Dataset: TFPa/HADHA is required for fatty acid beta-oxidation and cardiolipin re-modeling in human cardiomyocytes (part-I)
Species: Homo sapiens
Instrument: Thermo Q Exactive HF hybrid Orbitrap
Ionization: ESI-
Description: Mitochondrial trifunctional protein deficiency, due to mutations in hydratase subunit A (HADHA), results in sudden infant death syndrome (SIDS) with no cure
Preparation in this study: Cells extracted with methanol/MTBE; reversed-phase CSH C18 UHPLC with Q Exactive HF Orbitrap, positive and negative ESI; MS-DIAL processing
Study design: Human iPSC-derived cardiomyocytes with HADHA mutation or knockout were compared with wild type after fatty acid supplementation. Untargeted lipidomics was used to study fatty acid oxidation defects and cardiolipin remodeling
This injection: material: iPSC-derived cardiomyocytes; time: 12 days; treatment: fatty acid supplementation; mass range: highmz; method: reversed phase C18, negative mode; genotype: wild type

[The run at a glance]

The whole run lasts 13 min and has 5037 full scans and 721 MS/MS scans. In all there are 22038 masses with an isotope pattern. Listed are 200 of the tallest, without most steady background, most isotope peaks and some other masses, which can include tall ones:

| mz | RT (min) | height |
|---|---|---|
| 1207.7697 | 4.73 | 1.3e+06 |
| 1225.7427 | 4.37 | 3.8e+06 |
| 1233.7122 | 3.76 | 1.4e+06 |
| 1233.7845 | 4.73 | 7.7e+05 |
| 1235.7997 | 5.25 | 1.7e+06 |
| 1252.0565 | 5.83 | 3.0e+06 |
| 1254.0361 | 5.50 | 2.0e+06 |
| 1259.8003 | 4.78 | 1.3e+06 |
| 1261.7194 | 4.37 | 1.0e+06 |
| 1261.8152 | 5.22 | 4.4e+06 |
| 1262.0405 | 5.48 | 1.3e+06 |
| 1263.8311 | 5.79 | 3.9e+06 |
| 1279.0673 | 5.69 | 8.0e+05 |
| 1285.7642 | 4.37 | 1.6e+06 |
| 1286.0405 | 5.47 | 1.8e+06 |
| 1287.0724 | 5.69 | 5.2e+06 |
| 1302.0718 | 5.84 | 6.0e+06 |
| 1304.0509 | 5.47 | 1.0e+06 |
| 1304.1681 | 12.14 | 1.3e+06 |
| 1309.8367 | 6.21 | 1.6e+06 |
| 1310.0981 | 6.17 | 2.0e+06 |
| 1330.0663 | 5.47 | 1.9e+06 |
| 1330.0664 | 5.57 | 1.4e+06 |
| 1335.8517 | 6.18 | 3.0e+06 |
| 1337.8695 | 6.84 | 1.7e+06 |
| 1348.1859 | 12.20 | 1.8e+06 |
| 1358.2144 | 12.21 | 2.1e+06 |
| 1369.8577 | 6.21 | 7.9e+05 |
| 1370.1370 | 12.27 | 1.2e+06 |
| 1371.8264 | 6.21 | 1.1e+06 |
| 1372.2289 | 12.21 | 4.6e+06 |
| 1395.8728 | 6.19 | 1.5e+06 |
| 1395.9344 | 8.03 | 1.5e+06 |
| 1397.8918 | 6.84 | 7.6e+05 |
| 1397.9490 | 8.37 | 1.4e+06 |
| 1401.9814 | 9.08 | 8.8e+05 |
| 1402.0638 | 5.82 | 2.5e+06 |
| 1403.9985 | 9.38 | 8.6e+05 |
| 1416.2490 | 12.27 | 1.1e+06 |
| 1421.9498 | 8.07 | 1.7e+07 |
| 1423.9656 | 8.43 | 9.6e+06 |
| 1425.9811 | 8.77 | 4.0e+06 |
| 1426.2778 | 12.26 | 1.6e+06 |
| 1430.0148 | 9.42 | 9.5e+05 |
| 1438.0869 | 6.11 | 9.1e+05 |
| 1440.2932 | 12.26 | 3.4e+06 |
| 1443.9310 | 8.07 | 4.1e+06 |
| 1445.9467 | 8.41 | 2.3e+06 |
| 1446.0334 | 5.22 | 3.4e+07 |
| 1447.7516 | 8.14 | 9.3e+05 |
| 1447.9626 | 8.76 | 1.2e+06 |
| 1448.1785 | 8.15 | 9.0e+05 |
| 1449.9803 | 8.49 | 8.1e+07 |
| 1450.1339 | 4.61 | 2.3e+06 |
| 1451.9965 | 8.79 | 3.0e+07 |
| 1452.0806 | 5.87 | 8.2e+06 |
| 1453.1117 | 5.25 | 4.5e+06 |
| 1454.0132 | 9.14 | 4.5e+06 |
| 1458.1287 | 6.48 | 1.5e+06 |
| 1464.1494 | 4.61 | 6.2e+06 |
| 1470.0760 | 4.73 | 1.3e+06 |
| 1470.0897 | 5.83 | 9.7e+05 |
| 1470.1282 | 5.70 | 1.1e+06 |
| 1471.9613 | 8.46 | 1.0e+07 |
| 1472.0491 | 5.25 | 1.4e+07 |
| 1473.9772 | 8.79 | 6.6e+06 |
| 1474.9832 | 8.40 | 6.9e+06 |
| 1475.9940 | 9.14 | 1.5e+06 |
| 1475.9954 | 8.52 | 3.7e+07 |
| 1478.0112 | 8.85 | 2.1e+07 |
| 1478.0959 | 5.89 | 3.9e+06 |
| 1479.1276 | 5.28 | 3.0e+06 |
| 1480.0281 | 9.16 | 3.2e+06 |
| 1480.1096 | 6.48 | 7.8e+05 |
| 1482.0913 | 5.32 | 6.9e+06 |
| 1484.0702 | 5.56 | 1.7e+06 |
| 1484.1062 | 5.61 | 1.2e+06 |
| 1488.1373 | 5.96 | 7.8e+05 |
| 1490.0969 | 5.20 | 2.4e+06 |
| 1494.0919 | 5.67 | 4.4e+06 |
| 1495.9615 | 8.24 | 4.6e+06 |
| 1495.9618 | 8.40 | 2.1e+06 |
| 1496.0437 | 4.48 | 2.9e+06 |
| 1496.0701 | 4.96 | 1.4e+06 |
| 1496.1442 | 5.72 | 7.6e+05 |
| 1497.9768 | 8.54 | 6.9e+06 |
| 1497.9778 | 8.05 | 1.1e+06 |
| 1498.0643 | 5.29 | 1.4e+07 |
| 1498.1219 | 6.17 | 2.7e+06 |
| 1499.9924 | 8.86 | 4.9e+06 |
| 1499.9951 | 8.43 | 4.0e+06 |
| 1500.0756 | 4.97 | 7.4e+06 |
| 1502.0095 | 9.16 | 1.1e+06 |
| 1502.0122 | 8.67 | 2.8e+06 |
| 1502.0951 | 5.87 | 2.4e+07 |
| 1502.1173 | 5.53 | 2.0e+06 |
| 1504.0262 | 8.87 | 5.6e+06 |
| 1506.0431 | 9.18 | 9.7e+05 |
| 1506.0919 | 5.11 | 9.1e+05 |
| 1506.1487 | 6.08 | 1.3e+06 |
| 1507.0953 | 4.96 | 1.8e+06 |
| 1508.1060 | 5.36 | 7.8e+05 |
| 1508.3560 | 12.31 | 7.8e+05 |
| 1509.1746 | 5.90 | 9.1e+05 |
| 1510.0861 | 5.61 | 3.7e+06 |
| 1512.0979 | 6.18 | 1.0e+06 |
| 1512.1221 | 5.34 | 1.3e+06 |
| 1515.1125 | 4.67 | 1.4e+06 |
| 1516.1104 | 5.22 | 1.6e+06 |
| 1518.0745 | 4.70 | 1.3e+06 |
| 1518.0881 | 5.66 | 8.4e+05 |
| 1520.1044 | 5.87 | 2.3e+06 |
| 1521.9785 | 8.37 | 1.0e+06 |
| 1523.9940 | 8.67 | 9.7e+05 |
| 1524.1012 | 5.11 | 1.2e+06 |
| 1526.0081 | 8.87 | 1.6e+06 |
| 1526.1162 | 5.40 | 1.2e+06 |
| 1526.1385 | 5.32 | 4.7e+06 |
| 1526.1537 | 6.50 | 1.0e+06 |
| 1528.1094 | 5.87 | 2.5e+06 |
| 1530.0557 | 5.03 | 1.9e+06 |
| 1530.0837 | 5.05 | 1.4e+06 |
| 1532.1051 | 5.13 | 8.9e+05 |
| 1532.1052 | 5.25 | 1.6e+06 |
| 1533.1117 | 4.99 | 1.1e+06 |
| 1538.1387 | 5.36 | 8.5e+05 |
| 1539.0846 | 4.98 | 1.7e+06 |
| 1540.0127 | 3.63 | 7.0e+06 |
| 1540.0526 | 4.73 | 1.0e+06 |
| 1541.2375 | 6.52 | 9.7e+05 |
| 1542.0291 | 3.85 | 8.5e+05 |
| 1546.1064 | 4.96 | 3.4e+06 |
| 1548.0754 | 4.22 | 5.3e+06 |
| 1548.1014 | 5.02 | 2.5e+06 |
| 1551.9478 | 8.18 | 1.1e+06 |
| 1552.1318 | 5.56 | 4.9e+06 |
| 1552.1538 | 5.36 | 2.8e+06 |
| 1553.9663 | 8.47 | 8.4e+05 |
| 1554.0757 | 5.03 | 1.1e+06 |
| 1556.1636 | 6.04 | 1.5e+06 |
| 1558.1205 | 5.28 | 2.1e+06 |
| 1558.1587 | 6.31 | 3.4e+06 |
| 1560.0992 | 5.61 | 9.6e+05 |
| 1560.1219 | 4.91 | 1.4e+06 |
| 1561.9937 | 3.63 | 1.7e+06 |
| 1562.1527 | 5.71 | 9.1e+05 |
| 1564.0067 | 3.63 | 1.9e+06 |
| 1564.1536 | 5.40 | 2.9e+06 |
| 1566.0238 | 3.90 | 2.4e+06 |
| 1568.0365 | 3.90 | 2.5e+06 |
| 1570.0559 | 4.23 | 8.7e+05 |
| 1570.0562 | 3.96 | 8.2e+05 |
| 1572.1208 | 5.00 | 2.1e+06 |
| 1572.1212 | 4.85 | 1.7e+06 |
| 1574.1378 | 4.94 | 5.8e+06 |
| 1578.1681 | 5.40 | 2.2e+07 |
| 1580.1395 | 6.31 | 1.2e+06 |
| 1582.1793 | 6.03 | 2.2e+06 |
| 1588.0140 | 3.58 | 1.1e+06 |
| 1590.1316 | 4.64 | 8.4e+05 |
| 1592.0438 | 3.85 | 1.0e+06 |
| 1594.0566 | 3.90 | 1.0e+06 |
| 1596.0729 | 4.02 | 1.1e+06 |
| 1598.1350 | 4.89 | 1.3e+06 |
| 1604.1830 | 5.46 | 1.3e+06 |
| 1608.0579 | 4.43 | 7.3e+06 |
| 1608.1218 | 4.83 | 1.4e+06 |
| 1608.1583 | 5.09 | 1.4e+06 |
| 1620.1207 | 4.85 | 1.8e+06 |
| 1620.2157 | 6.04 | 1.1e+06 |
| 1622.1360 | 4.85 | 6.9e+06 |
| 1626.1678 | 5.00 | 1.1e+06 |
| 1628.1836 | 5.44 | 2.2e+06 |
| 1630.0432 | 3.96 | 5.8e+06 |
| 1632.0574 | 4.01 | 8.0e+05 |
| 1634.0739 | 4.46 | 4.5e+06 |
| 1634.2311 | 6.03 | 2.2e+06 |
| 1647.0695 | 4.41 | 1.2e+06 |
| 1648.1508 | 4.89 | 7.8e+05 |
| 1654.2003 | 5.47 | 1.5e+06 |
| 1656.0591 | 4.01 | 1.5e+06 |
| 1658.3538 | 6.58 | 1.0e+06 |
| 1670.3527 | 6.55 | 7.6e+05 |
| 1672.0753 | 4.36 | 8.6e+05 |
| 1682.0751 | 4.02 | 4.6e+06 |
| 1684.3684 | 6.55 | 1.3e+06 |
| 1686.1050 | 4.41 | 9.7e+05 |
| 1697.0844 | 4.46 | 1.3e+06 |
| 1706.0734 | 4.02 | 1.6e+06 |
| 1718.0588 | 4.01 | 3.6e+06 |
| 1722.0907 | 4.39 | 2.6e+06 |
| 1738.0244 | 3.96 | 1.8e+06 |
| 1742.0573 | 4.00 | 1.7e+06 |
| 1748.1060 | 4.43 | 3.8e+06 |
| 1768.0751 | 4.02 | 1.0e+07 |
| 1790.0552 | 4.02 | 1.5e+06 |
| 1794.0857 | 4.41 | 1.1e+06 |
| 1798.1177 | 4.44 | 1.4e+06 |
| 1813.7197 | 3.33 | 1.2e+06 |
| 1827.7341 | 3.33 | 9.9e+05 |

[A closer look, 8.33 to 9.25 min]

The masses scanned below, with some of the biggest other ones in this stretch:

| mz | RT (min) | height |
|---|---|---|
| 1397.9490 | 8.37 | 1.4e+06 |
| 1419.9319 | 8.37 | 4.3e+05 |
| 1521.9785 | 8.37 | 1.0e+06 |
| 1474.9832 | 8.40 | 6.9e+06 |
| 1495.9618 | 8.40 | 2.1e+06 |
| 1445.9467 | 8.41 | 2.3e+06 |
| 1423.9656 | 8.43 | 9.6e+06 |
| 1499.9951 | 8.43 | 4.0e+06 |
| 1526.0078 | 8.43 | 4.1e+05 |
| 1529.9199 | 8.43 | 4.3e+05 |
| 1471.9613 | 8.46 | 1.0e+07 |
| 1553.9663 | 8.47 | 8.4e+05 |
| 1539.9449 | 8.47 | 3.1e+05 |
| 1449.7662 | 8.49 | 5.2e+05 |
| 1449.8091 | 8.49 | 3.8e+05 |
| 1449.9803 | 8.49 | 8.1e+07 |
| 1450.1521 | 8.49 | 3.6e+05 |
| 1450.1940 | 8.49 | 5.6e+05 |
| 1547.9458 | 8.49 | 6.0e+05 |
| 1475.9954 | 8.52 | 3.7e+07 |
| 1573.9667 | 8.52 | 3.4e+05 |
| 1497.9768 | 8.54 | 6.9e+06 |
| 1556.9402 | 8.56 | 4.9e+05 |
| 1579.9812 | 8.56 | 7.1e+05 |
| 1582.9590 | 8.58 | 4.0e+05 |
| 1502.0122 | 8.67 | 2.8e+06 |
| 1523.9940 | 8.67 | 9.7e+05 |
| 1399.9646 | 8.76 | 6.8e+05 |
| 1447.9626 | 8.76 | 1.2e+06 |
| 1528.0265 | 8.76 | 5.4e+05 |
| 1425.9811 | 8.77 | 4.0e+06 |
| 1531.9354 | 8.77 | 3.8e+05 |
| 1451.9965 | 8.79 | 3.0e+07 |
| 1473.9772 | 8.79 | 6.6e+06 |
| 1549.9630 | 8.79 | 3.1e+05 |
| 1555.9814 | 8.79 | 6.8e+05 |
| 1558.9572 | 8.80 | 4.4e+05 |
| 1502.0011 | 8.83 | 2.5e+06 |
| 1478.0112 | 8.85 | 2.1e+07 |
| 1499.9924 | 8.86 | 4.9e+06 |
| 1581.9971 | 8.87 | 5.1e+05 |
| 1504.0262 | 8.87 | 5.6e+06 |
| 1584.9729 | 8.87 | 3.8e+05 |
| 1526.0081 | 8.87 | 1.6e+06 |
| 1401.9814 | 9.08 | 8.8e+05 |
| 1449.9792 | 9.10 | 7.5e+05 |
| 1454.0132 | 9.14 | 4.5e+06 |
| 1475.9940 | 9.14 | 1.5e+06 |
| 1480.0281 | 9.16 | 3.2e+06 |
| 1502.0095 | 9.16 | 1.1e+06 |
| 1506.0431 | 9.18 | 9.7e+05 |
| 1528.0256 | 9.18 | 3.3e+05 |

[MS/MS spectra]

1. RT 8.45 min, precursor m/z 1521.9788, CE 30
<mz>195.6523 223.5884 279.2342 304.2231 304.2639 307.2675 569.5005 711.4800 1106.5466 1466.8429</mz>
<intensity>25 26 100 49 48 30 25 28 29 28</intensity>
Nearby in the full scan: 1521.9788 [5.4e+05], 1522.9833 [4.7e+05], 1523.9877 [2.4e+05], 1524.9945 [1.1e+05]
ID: Tentative composition C85H144NaO17P2-. This ion alone may not settle the call.

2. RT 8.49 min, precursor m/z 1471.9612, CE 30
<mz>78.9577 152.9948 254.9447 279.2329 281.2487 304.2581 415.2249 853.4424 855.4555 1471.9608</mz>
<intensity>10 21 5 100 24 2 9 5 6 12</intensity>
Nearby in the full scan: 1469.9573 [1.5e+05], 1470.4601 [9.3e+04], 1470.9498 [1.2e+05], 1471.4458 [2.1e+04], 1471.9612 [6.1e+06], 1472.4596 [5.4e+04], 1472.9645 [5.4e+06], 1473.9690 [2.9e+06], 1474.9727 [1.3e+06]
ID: A weak lead: CL 74:10, C83H142O17P2, [M-H]-. A better scan would help confirm this. Confidence 0.66.
Assigned peaks:
- 279.2329 C18H31O2-
- 281.2487 C18H33O2-
- 415.2249 C21H36O6P-
- 1471.9608 C83H141O17P2- (precursor)

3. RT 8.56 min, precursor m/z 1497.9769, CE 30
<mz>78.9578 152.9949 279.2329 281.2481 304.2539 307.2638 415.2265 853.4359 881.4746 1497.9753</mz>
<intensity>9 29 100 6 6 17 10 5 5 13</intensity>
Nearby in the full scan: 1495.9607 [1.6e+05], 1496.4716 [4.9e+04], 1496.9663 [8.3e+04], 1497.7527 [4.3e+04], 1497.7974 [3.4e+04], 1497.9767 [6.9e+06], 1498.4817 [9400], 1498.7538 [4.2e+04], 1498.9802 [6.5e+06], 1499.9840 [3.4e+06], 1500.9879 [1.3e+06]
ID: Tentative composition C83H144NaO17P2-. This ion alone may not settle the call. Confidence 0.77.
Assigned peaks:
- 279.2329 C18H31O2-
- 281.2481 C18H33O2-
- 307.2638 C20H35O2-
- 1497.9753 C83H144NaO17P2- (precursor)

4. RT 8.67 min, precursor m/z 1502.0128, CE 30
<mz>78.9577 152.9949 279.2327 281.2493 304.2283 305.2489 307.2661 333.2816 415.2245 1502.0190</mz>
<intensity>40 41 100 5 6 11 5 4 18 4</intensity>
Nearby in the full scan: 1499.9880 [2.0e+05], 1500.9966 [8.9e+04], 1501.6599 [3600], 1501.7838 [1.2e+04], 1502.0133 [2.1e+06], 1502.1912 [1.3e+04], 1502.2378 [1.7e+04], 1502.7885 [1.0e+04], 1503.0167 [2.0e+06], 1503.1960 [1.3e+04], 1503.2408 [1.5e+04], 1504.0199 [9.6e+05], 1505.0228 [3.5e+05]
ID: Tentative composition C85H147O17P2-. Confidence 0.55.
Assigned peaks:
- 152.9949 C3H6O5P-
- 279.2327 C18H31O2-
- 281.2493 C18H33O2-
- 305.2489 C20H33O2-
- 415.2245 C21H36O6P-
- 1502.0190 C85H147O17P2- (precursor)

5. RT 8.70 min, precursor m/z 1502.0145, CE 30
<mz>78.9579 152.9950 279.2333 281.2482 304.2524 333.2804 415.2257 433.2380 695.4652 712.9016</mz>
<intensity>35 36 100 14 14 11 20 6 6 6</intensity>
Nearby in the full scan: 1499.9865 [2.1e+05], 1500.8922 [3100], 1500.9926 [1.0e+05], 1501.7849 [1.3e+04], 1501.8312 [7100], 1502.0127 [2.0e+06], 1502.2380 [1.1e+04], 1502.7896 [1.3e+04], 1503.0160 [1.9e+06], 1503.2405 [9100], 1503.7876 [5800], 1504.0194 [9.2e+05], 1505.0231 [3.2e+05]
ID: Tentative composition C85H147O17P2-. Confidence 0.55.
Assigned peaks:
- 152.9950 C3H6O5P-
- 279.2333 C18H31O2-
- 281.2482 C18H33O2-
- 333.2804 C22H37O2-

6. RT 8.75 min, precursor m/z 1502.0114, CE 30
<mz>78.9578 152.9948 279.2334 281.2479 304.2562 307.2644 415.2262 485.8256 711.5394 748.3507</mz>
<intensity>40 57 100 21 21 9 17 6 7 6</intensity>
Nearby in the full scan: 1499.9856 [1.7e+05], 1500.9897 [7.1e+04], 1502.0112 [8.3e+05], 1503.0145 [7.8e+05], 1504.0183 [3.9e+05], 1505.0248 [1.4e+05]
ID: Tentative composition C85H147O17P2-. Confidence 0.55.
Assigned peaks:
- 152.9948 C3H6O5P-
- 279.2334 C18H31O2-
- 281.2479 C18H33O2-
- 307.2644 C20H35O2-

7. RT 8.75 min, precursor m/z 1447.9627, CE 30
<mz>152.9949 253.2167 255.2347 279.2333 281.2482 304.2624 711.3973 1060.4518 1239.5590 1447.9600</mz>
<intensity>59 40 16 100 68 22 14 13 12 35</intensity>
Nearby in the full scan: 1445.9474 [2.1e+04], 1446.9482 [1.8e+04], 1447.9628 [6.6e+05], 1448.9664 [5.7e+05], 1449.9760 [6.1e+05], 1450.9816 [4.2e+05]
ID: Tentative composition C79H142NaO17P2-. This ion alone may not settle the call. Confidence 0.78.
Assigned peaks:
- 253.2167 C16H29O2-
- 279.2333 C18H31O2-
- 281.2482 C18H33O2-
- 1447.9600 C79H142NaO17P2- (precursor)

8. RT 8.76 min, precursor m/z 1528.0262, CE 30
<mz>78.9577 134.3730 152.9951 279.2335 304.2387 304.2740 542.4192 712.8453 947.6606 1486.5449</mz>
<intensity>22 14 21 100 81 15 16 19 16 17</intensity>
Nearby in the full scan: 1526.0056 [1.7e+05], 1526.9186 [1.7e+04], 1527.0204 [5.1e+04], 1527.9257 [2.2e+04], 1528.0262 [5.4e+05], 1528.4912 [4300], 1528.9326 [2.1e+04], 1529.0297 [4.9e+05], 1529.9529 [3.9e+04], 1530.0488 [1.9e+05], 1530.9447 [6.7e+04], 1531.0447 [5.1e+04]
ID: A weak lead: CL 78:10, C87H150O17P2, [M-H]-.

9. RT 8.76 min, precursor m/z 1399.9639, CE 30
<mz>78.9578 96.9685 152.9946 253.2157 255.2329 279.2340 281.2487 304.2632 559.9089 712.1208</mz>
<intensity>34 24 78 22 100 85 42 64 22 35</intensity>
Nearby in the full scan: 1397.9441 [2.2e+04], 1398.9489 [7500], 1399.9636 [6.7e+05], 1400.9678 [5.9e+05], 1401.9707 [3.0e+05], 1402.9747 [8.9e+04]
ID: Tentative composition C77H141O17P2-.

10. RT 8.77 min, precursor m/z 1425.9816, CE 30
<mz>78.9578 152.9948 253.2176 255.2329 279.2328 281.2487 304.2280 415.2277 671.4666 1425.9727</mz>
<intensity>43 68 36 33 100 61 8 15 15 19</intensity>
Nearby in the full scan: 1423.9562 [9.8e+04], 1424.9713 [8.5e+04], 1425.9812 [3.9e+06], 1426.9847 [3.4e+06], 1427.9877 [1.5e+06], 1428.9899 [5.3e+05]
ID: Tentative composition C79H143O17P2-. Confidence 0.69.
Assigned peaks:
- 152.9948 C3H6O5P-
- 253.2176 C16H29O2-
- 255.2329 C16H31O2-
- 279.2328 C18H31O2-
- 281.2487 C18H33O2-
- 415.2277 C28H31O3-
- 1425.9727 C79H143O17P2- (precursor)

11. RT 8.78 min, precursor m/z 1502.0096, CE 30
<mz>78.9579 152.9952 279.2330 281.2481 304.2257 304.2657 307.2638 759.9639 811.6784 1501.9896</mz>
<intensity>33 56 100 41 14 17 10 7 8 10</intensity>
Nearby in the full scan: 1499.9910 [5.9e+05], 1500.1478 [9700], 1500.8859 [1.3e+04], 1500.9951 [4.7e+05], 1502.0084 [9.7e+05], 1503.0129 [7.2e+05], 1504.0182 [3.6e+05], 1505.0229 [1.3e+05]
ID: Tentative composition C85H147O17P2-. Confidence 0.55.
Assigned peaks:
- 152.9952 C3H6O5P-
- 279.2330 C18H31O2-
- 281.2481 C18H33O2-
- 307.2638 C20H35O2-

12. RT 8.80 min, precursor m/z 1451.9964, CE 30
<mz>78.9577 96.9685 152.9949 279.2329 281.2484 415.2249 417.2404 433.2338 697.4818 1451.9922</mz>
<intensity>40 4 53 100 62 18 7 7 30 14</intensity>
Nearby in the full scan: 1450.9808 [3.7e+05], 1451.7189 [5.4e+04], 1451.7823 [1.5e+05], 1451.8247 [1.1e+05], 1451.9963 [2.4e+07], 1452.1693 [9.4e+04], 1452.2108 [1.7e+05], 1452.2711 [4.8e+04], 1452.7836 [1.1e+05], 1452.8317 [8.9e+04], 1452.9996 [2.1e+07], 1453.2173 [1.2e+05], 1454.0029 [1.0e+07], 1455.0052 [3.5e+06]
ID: Tentative composition C81H145O17P2-. Confidence 0.66.
Assigned peaks:
- 152.9949 C3H6O5P-
- 279.2329 C18H31O2-
- 281.2484 C18H33O2-
- 415.2249 C21H36O6P-
- 417.2404 C21H38O6P-
- 1451.9922 C81H145O17P2- (precursor)

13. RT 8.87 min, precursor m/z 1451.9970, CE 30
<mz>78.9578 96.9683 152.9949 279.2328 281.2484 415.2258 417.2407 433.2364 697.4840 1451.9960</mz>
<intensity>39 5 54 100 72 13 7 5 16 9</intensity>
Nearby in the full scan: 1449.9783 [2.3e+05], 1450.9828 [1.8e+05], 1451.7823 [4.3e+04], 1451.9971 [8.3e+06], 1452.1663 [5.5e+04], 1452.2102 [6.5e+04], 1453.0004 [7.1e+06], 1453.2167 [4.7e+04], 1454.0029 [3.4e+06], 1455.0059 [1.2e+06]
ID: Tentative composition C81H145O17P2-. Confidence 0.66.
Assigned peaks:
- 152.9949 C3H6O5P-
- 279.2328 C18H31O2-
- 281.2484 C18H33O2-
- 417.2407 C21H38O6P-
- 1451.9960 C81H145O17P2- (precursor)

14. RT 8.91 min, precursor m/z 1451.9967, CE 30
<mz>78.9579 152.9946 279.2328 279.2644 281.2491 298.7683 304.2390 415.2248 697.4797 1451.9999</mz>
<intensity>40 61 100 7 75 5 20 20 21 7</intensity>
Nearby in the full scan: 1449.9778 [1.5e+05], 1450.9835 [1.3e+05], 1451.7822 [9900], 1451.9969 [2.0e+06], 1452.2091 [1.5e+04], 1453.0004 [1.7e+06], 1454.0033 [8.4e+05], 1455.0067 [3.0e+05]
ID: Tentative composition C81H145O17P2-. Confidence 0.66.
Assigned peaks:
- 279.2328 C18H31O2-
- 281.2491 C18H33O2-
- 415.2248 C21H36O6P-
- 1451.9999 C81H145O17P2- (precursor)

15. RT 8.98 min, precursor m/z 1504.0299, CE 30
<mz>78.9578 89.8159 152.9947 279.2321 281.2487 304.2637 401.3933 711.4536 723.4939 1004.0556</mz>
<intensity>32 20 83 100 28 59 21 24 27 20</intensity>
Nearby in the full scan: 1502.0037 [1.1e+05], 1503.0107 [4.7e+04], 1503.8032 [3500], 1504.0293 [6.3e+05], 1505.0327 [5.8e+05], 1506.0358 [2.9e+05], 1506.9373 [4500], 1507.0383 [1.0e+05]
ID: Tentative composition C85H149O17P2-.

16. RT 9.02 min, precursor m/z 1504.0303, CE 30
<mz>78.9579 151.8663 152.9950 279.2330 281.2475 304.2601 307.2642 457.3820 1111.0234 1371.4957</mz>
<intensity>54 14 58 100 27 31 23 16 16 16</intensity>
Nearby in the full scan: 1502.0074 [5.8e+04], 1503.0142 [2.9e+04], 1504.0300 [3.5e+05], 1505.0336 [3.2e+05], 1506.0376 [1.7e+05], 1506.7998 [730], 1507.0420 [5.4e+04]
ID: Tentative composition C85H149O17P2-. Confidence 0.62.
Assigned peaks:
- 152.9950 C3H6O5P-
- 279.2330 C18H31O2-
- 281.2475 C18H33O2-
- 307.2642 C20H35O2-

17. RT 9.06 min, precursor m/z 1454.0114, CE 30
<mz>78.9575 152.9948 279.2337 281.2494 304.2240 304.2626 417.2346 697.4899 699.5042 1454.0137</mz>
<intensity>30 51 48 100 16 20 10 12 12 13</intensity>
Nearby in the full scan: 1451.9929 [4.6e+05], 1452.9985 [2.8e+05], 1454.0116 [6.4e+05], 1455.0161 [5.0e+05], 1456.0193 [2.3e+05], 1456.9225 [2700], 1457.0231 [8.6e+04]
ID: Ion C81H147O17P2-, likely [M-H]- of C81H148O17P2; structure open. Confidence 0.75.
Assigned peaks:
- 279.2337 C18H31O2-
- 281.2494 C18H33O2-
- 1454.0137 C81H147O17P2- (precursor)

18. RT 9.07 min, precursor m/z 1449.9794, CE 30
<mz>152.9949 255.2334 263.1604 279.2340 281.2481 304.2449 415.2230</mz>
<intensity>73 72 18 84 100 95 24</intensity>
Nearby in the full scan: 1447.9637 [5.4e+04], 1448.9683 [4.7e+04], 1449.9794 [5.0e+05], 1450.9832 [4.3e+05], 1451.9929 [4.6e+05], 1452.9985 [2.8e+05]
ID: Tentative composition C81H143O17P2-. A better scan would help confirm this. Confidence 0.73.
Assigned peaks:
- 152.9949 C3H6O5P-
- 255.2334 C16H31O2-
- 279.2340 C18H31O2-
- 281.2481 C18H33O2-

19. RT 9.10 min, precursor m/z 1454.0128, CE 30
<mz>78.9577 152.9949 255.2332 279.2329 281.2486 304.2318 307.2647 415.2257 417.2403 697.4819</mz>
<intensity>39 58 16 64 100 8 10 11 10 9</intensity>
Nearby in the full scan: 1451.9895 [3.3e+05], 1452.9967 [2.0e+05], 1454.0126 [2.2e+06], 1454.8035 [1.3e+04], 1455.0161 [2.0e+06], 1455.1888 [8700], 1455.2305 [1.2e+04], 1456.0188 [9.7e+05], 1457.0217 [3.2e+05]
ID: Ion C81H147O17P2-, likely [M-H]- of C81H148O17P2; structure open. A better scan would help confirm this. Confidence 0.72.
Assigned peaks:
- 152.9949 C3H6O5P-
- 255.2332 C16H31O2-
- 279.2329 C18H31O2-
- 281.2486 C18H33O2-
- 307.2647 C20H35O2-
- 415.2257 C21H36O6P-
- 417.2403 C21H38O6P-

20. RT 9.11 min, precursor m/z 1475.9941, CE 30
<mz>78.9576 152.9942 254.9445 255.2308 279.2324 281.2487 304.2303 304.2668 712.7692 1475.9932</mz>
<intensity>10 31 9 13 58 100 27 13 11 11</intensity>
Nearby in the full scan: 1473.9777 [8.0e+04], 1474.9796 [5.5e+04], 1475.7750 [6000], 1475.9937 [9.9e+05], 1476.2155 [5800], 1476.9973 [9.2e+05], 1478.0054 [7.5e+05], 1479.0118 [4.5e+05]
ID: Comes out with scan 17, and the two masses fit one molecule, C81H148O17P2, as [M-H]- there and [M+Na-2H]- here. That would make the ion C81H146NaO17P2-.
Assigned peaks:
- 152.9942 CH7NaO5P-
- 254.9445 C3H6NaO8P2-
- 279.2324 C18H31O2-
- 281.2487 C18H33O2-
- 1475.9932 C81H146NaO17P2- (precursor)

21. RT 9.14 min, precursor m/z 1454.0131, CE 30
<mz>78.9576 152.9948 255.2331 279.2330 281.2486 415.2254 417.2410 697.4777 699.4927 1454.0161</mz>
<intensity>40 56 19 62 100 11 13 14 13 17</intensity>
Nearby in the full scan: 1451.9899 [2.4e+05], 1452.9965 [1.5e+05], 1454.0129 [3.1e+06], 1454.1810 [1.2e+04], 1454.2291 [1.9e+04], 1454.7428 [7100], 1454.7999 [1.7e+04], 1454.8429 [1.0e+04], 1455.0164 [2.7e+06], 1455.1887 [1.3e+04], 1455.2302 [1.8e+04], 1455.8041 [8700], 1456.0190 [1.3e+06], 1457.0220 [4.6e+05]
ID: Ion C81H147O17P2-, likely [M-H]- of C81H148O17P2; structure open. A better scan would help confirm this. Confidence 0.72.
Assigned peaks:
- 152.9948 C3H6O5P-
- 255.2331 C16H31O2-
- 279.2330 C18H31O2-
- 281.2486 C18H33O2-
- 415.2254 C21H36O6P-
- 417.2410 C21H38O6P-
- 1454.0161 C81H147O17P2- (precursor)

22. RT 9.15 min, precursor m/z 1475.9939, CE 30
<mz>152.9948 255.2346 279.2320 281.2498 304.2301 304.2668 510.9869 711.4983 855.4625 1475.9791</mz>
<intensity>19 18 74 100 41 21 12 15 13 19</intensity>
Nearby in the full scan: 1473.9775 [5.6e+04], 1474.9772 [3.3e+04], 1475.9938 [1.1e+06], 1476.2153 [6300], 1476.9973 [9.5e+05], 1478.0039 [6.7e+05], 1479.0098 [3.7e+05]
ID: Elutes with scan 17, and the two masses fit one molecule, C81H148O17P2, as [M-H]- there and [M+Na-2H]- here. The ion is then C81H146NaO17P2-.
Assigned peaks:
- 279.2320 C18H31O2-
- 281.2498 C18H33O2-
- 1475.9791 C81H146NaO17P2- (precursor)

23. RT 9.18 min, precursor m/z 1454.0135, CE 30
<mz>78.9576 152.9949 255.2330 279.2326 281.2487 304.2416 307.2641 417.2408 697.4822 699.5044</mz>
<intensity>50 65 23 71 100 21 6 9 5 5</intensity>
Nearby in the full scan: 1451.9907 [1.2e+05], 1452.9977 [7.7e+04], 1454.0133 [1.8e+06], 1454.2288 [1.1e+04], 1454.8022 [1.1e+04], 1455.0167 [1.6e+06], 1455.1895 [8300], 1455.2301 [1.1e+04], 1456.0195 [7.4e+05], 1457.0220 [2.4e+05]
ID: Ion C81H147O17P2-, likely [M-H]- of C81H148O17P2; structure open. Confidence 0.76.
Assigned peaks:
- 152.9949 C3H6O5P-
- 255.2330 C16H31O2-
- 279.2326 C18H31O2-
- 281.2487 C18H33O2-
- 304.2416 C20H32O2-•
- 307.2641 C20H35O2-
- 417.2408 C21H38O6P-

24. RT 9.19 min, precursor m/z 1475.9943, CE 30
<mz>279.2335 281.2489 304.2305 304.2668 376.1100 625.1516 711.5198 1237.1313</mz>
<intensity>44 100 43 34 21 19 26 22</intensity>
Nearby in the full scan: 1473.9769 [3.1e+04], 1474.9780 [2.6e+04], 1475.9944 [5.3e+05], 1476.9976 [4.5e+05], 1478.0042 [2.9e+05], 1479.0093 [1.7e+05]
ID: Appears at about the same time as scan 17, and the two masses fit one molecule, C81H148O17P2, as [M-H]- there and [M+Na-2H]- here. The ion is then C81H146NaO17P2-.
Assigned peaks:
- 279.2335 C18H31O2-
- 281.2489 C18H33O2-
- 376.1100 C26H16O3-•

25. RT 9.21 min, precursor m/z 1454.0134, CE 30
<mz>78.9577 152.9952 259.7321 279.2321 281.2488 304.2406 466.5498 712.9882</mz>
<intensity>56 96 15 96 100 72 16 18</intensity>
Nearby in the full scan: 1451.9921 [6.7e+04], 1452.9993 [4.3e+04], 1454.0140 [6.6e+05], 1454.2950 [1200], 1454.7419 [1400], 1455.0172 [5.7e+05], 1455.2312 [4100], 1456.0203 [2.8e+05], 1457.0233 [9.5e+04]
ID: Ion C81H147O17P2-, likely [M-H]- of C81H148O17P2; structure open. Confidence 0.74.
Assigned peaks:
- 152.9952 C3H6O5P-
- 279.2321 C18H31O2-
- 281.2488 C18H33O2-
- 304.2406 C20H32O2-•

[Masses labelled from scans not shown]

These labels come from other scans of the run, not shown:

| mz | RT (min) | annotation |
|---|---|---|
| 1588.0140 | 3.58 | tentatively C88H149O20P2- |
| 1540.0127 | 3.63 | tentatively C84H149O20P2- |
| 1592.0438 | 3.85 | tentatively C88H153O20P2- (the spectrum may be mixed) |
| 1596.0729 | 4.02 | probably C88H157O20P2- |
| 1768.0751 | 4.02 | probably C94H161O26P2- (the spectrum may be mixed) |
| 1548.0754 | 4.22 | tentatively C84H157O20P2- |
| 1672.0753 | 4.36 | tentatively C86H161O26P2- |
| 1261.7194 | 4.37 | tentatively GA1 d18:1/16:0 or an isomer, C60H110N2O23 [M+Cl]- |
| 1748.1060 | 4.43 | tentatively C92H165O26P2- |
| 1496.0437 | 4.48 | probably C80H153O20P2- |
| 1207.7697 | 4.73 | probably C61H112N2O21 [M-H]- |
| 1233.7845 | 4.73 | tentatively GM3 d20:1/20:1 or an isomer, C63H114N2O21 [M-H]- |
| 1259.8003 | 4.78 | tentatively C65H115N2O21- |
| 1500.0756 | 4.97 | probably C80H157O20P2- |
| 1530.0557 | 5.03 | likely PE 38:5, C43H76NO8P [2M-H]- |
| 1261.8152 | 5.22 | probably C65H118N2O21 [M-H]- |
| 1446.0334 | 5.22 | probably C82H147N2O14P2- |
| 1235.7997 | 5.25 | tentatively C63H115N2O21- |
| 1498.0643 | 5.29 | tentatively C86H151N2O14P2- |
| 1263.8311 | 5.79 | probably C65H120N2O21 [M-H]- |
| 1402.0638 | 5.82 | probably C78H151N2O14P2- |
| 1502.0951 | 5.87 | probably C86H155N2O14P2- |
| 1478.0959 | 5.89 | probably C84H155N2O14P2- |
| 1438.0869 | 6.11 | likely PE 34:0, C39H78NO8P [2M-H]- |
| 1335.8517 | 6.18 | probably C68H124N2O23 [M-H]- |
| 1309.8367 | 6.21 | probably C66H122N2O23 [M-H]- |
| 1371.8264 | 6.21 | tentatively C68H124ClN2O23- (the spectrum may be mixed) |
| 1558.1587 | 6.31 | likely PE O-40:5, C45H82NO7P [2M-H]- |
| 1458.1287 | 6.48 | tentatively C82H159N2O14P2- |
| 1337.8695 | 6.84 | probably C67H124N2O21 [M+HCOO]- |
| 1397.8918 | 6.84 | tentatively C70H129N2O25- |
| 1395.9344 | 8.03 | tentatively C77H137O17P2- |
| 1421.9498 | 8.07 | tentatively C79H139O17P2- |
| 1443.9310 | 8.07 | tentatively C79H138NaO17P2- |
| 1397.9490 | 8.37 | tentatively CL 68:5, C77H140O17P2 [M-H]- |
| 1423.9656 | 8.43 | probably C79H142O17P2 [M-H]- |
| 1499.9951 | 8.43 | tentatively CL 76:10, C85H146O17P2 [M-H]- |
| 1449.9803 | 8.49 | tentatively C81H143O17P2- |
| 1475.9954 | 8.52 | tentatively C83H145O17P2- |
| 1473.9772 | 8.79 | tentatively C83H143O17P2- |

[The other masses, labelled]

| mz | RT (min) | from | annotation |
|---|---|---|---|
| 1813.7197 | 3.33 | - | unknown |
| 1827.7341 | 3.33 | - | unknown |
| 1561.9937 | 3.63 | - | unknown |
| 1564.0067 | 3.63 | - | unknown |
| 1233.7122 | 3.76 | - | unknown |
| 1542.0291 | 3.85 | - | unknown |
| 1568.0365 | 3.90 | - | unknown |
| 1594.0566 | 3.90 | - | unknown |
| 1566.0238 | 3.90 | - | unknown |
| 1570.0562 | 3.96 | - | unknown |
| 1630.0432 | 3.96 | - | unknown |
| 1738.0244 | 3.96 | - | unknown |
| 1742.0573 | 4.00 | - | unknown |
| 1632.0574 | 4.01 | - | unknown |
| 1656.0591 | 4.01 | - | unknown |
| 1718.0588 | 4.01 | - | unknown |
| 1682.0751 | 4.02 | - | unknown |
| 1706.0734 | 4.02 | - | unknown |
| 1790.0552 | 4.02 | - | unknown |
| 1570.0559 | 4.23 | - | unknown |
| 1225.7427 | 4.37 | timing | probably [M-H]- of the molecule that gives 1261.7194 (tentatively GA1 d18:1/16:0 or an isomer) |
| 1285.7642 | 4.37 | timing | probably [M+CH3COO]- of the molecule that gives 1261.7194 (tentatively GA1 d18:1/16:0 or an isomer) |
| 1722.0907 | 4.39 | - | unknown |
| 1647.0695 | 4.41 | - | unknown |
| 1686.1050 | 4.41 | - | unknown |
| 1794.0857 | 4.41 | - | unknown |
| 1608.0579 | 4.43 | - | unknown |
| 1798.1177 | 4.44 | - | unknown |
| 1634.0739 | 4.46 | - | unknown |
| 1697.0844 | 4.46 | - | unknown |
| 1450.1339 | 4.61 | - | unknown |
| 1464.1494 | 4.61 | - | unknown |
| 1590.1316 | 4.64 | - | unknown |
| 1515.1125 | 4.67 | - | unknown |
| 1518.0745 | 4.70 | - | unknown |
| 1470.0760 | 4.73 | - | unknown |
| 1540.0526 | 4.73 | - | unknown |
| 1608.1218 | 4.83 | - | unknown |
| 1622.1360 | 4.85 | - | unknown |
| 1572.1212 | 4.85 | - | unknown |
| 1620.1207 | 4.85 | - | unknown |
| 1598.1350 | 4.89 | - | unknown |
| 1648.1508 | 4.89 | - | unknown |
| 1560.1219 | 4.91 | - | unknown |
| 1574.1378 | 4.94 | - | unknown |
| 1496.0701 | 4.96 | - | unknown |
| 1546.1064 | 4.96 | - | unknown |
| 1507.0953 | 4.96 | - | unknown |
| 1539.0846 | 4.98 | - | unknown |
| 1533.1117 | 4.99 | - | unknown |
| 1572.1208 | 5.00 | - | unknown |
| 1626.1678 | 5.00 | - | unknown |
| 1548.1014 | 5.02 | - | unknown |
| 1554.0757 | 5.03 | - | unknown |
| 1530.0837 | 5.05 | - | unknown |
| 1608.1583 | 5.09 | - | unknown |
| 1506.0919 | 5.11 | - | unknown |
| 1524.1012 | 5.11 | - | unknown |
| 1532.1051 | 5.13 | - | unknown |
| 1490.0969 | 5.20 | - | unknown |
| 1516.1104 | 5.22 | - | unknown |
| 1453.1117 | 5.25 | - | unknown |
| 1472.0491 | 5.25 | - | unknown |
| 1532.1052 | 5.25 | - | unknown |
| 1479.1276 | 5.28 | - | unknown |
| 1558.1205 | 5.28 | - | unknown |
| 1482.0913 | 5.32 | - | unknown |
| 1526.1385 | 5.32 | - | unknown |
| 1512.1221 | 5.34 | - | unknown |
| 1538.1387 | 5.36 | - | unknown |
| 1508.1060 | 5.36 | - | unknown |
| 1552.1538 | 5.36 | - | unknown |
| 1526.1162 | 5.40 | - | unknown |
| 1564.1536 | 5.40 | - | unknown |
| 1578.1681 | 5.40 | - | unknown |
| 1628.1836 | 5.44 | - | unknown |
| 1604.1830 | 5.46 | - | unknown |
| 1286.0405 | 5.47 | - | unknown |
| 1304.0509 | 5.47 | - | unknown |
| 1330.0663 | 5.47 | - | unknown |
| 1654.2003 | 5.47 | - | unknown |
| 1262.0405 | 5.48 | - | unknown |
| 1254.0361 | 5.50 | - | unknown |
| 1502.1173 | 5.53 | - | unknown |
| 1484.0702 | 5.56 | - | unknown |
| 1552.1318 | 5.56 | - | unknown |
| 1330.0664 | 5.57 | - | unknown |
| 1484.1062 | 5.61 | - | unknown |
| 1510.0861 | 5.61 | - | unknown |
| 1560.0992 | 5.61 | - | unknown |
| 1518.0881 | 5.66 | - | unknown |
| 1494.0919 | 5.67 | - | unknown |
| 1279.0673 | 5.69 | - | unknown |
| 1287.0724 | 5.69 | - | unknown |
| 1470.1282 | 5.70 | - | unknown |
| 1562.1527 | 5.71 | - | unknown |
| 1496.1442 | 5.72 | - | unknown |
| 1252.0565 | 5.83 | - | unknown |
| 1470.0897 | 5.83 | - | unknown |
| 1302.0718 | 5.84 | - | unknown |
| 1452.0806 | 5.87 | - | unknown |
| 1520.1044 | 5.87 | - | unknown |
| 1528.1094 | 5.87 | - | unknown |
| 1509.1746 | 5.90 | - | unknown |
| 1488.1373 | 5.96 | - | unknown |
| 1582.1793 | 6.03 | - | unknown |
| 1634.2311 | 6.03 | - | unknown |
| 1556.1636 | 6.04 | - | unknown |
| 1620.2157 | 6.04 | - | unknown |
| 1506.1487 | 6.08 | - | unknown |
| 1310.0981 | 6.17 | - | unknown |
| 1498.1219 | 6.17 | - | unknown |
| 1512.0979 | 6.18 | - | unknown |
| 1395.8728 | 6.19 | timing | probably [M+CH3COO]- of the molecule that gives 1335.8517 (C68H124N2O23) |
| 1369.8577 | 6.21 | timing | probably [M+CH3COO]- of the molecule that gives 1309.8367 (C66H122N2O23) |
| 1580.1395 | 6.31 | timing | probably [2M+Na-2H]- of the molecule that gives 1558.1587 (likely PE O-40:5) |
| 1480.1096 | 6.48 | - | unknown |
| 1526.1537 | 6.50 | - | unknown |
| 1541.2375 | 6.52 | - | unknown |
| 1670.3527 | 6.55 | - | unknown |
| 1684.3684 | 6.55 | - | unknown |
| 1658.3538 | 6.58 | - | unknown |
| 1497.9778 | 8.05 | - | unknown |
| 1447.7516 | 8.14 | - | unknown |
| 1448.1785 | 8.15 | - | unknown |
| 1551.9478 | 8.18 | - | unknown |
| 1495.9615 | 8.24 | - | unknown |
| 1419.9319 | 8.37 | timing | probably [M+Na-2H]- of the molecule that gives 1397.9490 (tentatively CL 68:5) |
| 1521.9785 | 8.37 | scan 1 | tentatively C85H144NaO17P2- |
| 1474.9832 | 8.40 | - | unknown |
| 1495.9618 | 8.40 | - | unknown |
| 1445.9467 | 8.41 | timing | probably [M+Na-2H]- of the molecule that gives 1423.9656 (C79H142O17P2) |
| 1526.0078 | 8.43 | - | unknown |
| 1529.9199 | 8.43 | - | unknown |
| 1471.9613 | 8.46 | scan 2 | tentatively CL 74:10, C83H142O17P2 [M-H]- |
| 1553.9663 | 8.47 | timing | probably [M-H+CH3COONa]- of the molecule that gives 1471.9613 (tentatively CL 74:10) |
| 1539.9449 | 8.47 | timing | probably [M-H+HCOONa]- of the molecule that gives 1471.9613 (tentatively CL 74:10) |
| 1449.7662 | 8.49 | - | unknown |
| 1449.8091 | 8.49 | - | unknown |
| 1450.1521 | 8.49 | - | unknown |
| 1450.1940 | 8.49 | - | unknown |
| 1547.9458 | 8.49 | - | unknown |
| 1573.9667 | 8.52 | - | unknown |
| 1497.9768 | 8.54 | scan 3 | tentatively C83H144NaO17P2- |
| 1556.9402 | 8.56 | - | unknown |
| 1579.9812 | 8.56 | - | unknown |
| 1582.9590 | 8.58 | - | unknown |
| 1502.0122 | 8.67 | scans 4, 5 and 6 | tentatively C85H147O17P2- |
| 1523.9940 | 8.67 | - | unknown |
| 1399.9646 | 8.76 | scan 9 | tentatively C77H141O17P2- |
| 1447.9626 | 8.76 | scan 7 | tentatively C79H142NaO17P2- |
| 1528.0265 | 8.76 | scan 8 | tentatively CL 78:10, C87H150O17P2 [M-H]- |
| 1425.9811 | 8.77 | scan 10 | tentatively C79H143O17P2- |
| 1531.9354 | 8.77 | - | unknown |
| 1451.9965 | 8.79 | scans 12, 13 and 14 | tentatively C81H145O17P2- |
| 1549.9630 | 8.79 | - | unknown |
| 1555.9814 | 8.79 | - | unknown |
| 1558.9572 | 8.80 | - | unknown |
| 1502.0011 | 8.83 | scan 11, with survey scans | probably an isotope peak of 1499.9924, and not the ion that its scan alone suggests |
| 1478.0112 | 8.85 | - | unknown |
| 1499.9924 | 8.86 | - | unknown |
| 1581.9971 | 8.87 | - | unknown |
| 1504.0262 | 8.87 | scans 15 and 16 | tentatively C85H149O17P2- |
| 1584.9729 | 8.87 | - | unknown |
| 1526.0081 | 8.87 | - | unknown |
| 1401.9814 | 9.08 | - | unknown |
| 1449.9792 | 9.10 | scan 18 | tentatively C81H143O17P2- |
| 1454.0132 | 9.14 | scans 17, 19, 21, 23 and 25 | probably C81H148O17P2 [M-H]- |
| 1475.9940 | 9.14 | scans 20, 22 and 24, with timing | probably [M+Na-2H]- of the molecule that gives 1454.0132 (C81H148O17P2) |
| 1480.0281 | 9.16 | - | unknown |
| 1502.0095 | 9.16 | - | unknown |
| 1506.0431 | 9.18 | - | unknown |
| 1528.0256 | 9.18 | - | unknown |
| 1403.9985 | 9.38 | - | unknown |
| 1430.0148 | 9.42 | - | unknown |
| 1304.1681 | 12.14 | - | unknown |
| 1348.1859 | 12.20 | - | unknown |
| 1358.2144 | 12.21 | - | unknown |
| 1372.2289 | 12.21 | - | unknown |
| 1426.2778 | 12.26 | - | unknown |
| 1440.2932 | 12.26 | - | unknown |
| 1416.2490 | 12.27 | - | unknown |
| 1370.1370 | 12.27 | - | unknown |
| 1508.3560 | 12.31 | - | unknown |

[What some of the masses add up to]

- At 4.37 min, 3 masses probably come from one molecule, tentatively GA1 d18:1/16:0 or an isomer (C60H110N2O23): 1261.7194 [M+Cl]-, 1225.7427 [M-H]- and 1285.7642 [M+CH3COO]-.
- At 6.18 min, 2 masses probably come from one molecule, C68H124N2O23: 1335.8517 [M-H]- and 1395.8728 [M+CH3COO]-.
- At 6.21 min, 2 masses probably come from one molecule, C66H122N2O23: 1309.8367 [M-H]- and 1369.8577 [M+CH3COO]-.
- At 6.31 min, 2 masses probably come from one molecule, likely PE O-40:5 (C45H82NO7P): 1558.1587 [2M-H]- and 1580.1395 [2M+Na-2H]-.
- At 8.37 min, 2 masses probably come from one molecule, tentatively CL 68:5 (C77H140O17P2): 1397.9490 [M-H]- and 1419.9319 [M+Na-2H]-.
- At 8.43 min, 2 masses probably come from one molecule, C79H142O17P2: 1423.9656 [M-H]- and 1445.9467 [M+Na-2H]-.
- At 8.46 min, 3 masses probably come from one molecule, tentatively CL 74:10 (C83H142O17P2): 1471.9613 [M-H]-, 1539.9449 [M-H+HCOONa]- and 1553.9663 [M-H+CH3COONa]-.
- At 9.14 min, 2 masses probably come from one molecule, C81H148O17P2: 1454.0132 [M-H]- and 1475.9940 [M+Na-2H]-.